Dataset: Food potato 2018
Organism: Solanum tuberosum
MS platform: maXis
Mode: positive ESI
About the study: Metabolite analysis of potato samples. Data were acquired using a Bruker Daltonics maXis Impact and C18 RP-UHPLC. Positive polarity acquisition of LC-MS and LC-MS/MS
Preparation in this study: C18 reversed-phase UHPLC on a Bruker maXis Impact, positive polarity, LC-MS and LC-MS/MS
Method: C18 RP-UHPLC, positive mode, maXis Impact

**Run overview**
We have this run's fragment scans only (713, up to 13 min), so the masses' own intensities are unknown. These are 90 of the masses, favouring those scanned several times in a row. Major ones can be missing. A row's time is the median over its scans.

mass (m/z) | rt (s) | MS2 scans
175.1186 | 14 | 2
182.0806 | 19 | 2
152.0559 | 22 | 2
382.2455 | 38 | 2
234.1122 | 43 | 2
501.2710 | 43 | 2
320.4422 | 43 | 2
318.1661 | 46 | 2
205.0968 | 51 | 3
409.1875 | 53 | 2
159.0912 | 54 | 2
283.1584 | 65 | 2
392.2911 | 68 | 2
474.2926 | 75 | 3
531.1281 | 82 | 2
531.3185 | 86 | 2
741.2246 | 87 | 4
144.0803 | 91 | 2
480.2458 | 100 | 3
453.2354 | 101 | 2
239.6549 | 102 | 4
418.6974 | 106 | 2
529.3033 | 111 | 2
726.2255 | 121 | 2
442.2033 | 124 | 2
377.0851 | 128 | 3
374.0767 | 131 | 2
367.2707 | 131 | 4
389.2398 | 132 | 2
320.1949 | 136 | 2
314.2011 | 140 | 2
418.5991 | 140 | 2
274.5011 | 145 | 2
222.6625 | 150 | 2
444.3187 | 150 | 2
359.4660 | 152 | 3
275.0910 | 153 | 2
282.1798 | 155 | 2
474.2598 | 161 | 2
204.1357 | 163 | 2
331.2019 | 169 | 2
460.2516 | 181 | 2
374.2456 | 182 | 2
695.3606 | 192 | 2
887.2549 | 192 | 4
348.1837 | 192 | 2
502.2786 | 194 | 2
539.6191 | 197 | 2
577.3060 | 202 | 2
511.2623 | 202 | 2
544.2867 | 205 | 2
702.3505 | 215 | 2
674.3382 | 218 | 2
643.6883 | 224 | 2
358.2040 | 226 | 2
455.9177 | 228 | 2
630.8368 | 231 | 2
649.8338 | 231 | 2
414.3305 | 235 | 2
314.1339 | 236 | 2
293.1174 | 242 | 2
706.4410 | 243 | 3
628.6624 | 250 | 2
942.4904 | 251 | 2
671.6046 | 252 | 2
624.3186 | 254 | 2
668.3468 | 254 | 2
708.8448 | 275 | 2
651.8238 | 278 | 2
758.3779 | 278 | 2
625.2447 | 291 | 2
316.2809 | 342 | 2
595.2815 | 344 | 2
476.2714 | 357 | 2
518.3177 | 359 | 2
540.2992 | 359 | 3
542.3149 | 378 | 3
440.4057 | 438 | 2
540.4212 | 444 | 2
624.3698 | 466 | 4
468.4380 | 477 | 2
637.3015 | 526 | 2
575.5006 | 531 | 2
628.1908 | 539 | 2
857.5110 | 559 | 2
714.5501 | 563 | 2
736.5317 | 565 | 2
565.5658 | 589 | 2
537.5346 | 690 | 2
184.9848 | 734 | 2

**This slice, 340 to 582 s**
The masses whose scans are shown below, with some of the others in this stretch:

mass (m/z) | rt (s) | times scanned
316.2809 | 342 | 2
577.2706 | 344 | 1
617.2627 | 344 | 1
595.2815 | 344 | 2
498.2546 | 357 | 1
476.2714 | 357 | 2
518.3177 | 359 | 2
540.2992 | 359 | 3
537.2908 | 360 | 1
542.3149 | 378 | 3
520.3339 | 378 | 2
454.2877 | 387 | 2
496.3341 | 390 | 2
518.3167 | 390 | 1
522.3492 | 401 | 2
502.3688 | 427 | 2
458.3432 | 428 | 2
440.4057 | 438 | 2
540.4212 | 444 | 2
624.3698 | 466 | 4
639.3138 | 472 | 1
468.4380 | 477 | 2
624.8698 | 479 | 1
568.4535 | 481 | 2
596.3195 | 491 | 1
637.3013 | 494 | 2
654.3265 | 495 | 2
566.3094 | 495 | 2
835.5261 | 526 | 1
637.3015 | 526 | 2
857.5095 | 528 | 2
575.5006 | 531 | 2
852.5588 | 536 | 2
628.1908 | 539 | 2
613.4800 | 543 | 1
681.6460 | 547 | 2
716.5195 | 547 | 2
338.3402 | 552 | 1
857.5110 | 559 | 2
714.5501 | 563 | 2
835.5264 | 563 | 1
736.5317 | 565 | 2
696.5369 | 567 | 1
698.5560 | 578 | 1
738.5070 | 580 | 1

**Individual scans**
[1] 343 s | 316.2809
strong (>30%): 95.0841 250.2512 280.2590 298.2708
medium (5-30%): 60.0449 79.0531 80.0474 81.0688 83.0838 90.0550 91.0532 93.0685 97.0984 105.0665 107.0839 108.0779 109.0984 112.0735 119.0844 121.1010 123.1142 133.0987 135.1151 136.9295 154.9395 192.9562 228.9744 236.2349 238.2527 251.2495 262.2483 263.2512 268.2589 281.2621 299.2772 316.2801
Precursor loses H2O to 298.2708, 2 H2O to 280.2590, 3 H2O to 262.2483. Peaks explained: 298.2708 C18H36NO2+, 250.2512 C17H32N+, 95.0841 C7H11+. Likely formula C18H37NO3 ([M+H]+, ion C18H38NO3+). Confidence 0.72.

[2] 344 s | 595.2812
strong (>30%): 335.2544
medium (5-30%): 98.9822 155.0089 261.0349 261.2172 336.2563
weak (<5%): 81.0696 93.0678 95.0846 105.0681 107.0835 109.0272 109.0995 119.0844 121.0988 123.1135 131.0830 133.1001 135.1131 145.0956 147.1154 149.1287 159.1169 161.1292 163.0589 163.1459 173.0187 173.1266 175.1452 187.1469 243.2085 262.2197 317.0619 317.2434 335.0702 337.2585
Assigned ions: 335.2544 C21H35O3+, 155.0089 C3H8O5P+, 107.0835 C8H11+, 98.9822 H4O4P+. Probably LPI 18:3, C27H47O12P, as [M+H]+. Confidence 0.78.

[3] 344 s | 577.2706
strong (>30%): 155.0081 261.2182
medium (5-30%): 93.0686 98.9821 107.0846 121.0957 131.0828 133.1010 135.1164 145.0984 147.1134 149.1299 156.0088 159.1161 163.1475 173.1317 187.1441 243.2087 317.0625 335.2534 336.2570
Comes out with scan 2, and the two masses fit one molecule, C27H47O12P, as [M+H]+ there and [M+H-H2O]+ here. The ion is then C27H46O11P+.

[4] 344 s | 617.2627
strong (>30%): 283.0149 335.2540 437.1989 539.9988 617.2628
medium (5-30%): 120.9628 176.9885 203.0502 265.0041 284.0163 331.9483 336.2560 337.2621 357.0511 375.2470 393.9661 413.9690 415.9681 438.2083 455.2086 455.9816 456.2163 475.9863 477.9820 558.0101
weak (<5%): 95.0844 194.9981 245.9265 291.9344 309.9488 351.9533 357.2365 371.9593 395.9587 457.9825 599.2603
Appears at about the same time as scan 2, and together they fit one molecule, C27H47O12P, as [M+H]+ there and [M+Na]+ here. The ion is then C27H47NaO12P+.

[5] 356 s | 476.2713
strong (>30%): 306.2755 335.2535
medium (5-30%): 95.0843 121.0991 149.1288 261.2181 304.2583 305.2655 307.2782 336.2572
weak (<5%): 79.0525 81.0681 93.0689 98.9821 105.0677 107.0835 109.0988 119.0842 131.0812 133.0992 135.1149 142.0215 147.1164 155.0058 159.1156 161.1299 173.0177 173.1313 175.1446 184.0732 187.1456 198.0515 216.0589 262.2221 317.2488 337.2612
Likely formula C23H42NO7P ([M+H]+, ion C23H43NO7P+). Confidence 0.99. Likely class: Glycerophospholipids.

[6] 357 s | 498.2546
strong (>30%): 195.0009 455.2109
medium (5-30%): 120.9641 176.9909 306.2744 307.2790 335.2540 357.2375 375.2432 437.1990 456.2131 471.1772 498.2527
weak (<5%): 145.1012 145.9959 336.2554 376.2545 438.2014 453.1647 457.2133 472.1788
Appears at about the same time as scan 5, and the two masses fit one molecule, C23H42NO7P, as [M+H]+ there and [M+Na]+ here. Tentatively the lipid LPE 18:3 (C23H42NO7P, [M+Na]+). Confidence 0.62.

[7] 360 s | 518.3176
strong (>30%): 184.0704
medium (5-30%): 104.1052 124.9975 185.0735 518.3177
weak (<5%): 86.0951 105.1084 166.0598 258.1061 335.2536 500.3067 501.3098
Fragments: 104.1052 C5H14NO+, 86.0951 C5H12N+. Likely formula C26H48NO7P ([M+H]+, ion C26H49NO7P+). Confidence 0.89. Likely class: Glycerophospholipids.

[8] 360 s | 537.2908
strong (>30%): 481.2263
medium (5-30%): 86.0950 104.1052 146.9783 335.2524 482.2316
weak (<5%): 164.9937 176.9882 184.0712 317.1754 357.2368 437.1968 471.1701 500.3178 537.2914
Precursor loses C4H8 to 481.2263. Small ions: 104.1052 C5H14NO+, 86.0950 C5H12N+. Often a marker: 104.1052 (choline); isomers are possible. Formula: undetermined. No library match.

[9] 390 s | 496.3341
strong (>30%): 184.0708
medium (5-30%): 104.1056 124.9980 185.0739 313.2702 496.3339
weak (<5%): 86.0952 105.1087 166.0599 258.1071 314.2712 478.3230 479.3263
Ion formula C24H51NO7P+; adduct and structure open. Confidence 0.99. Likely class: Glycerophospholipids.

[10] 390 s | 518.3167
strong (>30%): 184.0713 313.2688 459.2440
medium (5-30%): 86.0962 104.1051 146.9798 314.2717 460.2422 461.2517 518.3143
[M+Na]+ of LPC 16:0, C24H50NO7P. Confidence 0.96.

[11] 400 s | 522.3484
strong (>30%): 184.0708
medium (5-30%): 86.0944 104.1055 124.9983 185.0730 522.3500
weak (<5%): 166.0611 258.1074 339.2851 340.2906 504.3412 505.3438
Peaks explained: 504.3412 C26H51NO6P+, 339.2851 C21H39O3+, 184.0708 C5H15NO4P+, 124.9983 C2H6O4P+, 104.1055 C5H14NO+. Ion formula C26H53NO7P+; adduct and structure open. Confidence 1.00. Likely class: Glycerophospholipids.

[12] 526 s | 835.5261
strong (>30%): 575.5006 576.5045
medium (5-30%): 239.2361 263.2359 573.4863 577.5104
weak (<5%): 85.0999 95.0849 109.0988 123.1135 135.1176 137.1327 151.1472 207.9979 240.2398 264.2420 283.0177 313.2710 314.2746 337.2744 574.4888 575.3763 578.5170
Assigned product ions: 575.5006 C37H67O4+, 239.2361 C16H31O+. Likely formula C43H79O13P ([M+H]+, ion C43H80O13P+). Confidence 0.94. Likely class: Glycerophospholipids.

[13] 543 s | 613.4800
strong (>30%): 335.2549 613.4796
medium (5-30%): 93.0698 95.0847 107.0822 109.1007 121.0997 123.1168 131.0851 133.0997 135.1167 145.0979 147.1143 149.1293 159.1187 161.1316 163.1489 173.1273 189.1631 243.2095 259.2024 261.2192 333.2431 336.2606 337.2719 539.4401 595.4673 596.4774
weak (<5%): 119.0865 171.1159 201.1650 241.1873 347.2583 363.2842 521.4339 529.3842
Assigned product ions: 595.4673 C39H63O4+, 335.2549 C21H35O3+, 261.2192 C18H29O+, 259.2024 C18H27O+. Likely formula C39H64O5 ([M+H]+, ion C39H65O5+). Confidence 0.93. Likely class: Glycerolipids.

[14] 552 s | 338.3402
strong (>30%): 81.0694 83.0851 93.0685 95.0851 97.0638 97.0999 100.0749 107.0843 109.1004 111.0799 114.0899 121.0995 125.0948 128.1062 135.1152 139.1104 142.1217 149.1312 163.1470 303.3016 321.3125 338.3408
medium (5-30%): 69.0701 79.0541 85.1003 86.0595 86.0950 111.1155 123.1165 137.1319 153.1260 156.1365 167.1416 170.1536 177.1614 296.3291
Tentative composition C22H44NO+. Confidence 0.80.

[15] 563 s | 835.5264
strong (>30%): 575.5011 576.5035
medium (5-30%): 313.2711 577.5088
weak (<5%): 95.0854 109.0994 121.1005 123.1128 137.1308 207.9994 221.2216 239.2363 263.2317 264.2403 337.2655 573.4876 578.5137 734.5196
Likely formula C43H79O13P ([M+H]+, ion C43H80O13P+). Confidence 0.94. Likely class: Glycerophospholipids.

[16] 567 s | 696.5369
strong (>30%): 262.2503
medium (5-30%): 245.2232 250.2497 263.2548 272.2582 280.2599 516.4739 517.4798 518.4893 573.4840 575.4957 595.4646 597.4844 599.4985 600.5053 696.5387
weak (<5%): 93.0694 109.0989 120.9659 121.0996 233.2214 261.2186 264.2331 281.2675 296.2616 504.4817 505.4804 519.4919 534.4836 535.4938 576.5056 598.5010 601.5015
C40H73NO8, [M+H]+: HexCer 18:2;O2/16:1 or an isomer (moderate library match). Compound class: hexosylceramide.

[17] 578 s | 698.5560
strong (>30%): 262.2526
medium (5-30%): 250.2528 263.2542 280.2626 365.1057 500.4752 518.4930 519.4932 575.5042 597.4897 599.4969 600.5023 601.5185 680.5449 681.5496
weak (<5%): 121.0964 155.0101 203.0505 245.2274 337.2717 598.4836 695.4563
Assigned ions: 599.4969 C39H67O4+, 280.2626 C18H34NO+, 262.2526 C18H32N+. Likely formula C40H75NO8 ([M+H]+, ion C40H76NO8+). Confidence 0.95. Likely class: Sphingolipids.

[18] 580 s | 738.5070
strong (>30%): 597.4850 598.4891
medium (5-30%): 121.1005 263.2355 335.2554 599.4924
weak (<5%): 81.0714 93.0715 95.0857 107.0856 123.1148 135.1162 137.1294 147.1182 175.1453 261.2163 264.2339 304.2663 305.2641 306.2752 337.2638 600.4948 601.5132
Fragments are those of a phosphatidylethanolamine. Mass fits PE 36:5, C41H72NO8P, as [M+H]+.

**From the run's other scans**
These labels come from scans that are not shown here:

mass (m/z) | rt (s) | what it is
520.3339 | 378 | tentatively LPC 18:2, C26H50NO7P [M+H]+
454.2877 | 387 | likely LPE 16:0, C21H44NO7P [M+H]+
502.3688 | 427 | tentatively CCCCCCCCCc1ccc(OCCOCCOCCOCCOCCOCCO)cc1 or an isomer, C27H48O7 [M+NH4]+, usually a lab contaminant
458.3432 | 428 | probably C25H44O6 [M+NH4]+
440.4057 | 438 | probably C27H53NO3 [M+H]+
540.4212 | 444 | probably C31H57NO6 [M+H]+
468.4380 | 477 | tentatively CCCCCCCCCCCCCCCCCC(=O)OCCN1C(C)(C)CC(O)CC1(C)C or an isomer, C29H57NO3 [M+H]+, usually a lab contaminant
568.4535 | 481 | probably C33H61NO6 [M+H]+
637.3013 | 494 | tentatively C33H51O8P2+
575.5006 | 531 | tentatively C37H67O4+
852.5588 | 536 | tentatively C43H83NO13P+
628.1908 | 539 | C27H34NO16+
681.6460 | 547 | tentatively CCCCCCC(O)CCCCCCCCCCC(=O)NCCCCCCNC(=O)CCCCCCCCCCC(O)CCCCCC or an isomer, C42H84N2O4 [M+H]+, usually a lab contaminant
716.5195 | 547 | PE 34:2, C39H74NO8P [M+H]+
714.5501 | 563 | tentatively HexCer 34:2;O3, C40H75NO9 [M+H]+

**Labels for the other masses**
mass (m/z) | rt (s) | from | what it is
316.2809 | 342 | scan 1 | probably C18H37NO3 [M+H]+
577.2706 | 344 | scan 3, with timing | probably [M+H-H2O]+ of the molecule that gives 595.2815 (likely LPI 18:3)
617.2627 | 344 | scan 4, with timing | probably [M+Na]+ of the molecule that gives 595.2815 (likely LPI 18:3)
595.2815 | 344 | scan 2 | likely LPI 18:3, C27H47O12P [M+H]+
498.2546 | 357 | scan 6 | tentatively LPE 18:3, C23H42NO7P [M+Na]+
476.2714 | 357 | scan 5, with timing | probably [M+H]+ of the molecule that gives 498.2546 (tentatively LPE 18:3)
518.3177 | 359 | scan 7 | probably C26H48NO7P [M+H]+
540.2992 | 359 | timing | probably [M+Na]+ of the molecule that gives 518.3177 (C26H48NO7P)
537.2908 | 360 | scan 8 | unlabelled
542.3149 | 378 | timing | probably [M+Na]+ of the molecule that gives 520.3339 (tentatively LPC 18:2)
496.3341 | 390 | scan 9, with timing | probably [M+H]+ of the molecule that gives 518.3167 (LPC 16:0)
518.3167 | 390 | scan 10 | LPC 16:0, C24H50NO7P [M+Na]+
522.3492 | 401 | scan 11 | C26H53NO7P+
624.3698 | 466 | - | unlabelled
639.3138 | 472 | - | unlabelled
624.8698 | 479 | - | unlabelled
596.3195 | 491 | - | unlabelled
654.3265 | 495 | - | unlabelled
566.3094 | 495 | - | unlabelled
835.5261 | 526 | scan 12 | probably C43H79O13P [M+H]+
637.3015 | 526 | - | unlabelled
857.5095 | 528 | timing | probably [M+Na]+ of the molecule that gives 835.5261 (C43H79O13P)
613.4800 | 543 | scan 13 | probably C39H64O5 [M+H]+
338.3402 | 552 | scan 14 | tentatively C22H44NO+
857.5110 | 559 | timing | probably [M+Na]+ of the molecule that gives 835.5264 (C43H79O13P)
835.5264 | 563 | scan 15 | probably C43H79O13P [M+H]+
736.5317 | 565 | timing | probably [M+Na]+ of the molecule that gives 714.5501 (tentatively HexCer 34:2;O3)
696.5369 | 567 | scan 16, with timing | tentatively HexCer 18:2;O2/16:1 or an isomer, C40H73NO8 [M+H]+, though it may just be [M+H-H2O]+ of the molecule that gives 714.5501 (tentatively HexCer 34:2;O3)
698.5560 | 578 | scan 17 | probably C40H75NO8 [M+H]+
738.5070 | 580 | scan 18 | PE 36:5, C41H72NO8P [M+H]+

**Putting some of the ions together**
- At 344 s, 3 masses probably come from one molecule, likely LPI 18:3 (C27H47O12P): 595.2815 [M+H]+, 617.2627 [M+Na]+ and 577.2706 [M+H-H2O]+.
- At 357 s, 2 masses probably come from one molecule, tentatively LPE 18:3 (C23H42NO7P): 498.2546 [M+Na]+ and 476.2714 [M+H]+.
- At 359 s, 2 masses probably come from one molecule, C26H48NO7P: 518.3177 [M+H]+ and 540.2992 [M+Na]+.
- At 378 s, 2 masses probably come from one molecule, tentatively LPC 18:2 (C26H50NO7P): 520.3339 [M+H]+ and 542.3149 [M+Na]+.
- At 390 s, 2 masses probably come from one molecule, LPC 16:0 (C24H50NO7P): 518.3167 [M+Na]+ and 496.3341 [M+H]+.
- At 526 s, 2 masses probably come from one molecule, C43H79O13P: 835.5261 [M+H]+ and 857.5095 [M+Na]+.
- At 563 s, 2 masses probably come from one molecule, tentatively HexCer 34:2;O3 (C40H75NO9): 714.5501 [M+H]+ and 736.5317 [M+Na]+.
- At 563 s, 2 masses probably come from one molecule, C43H79O13P: 835.5264 [M+H]+ and 857.5110 [M+Na]+.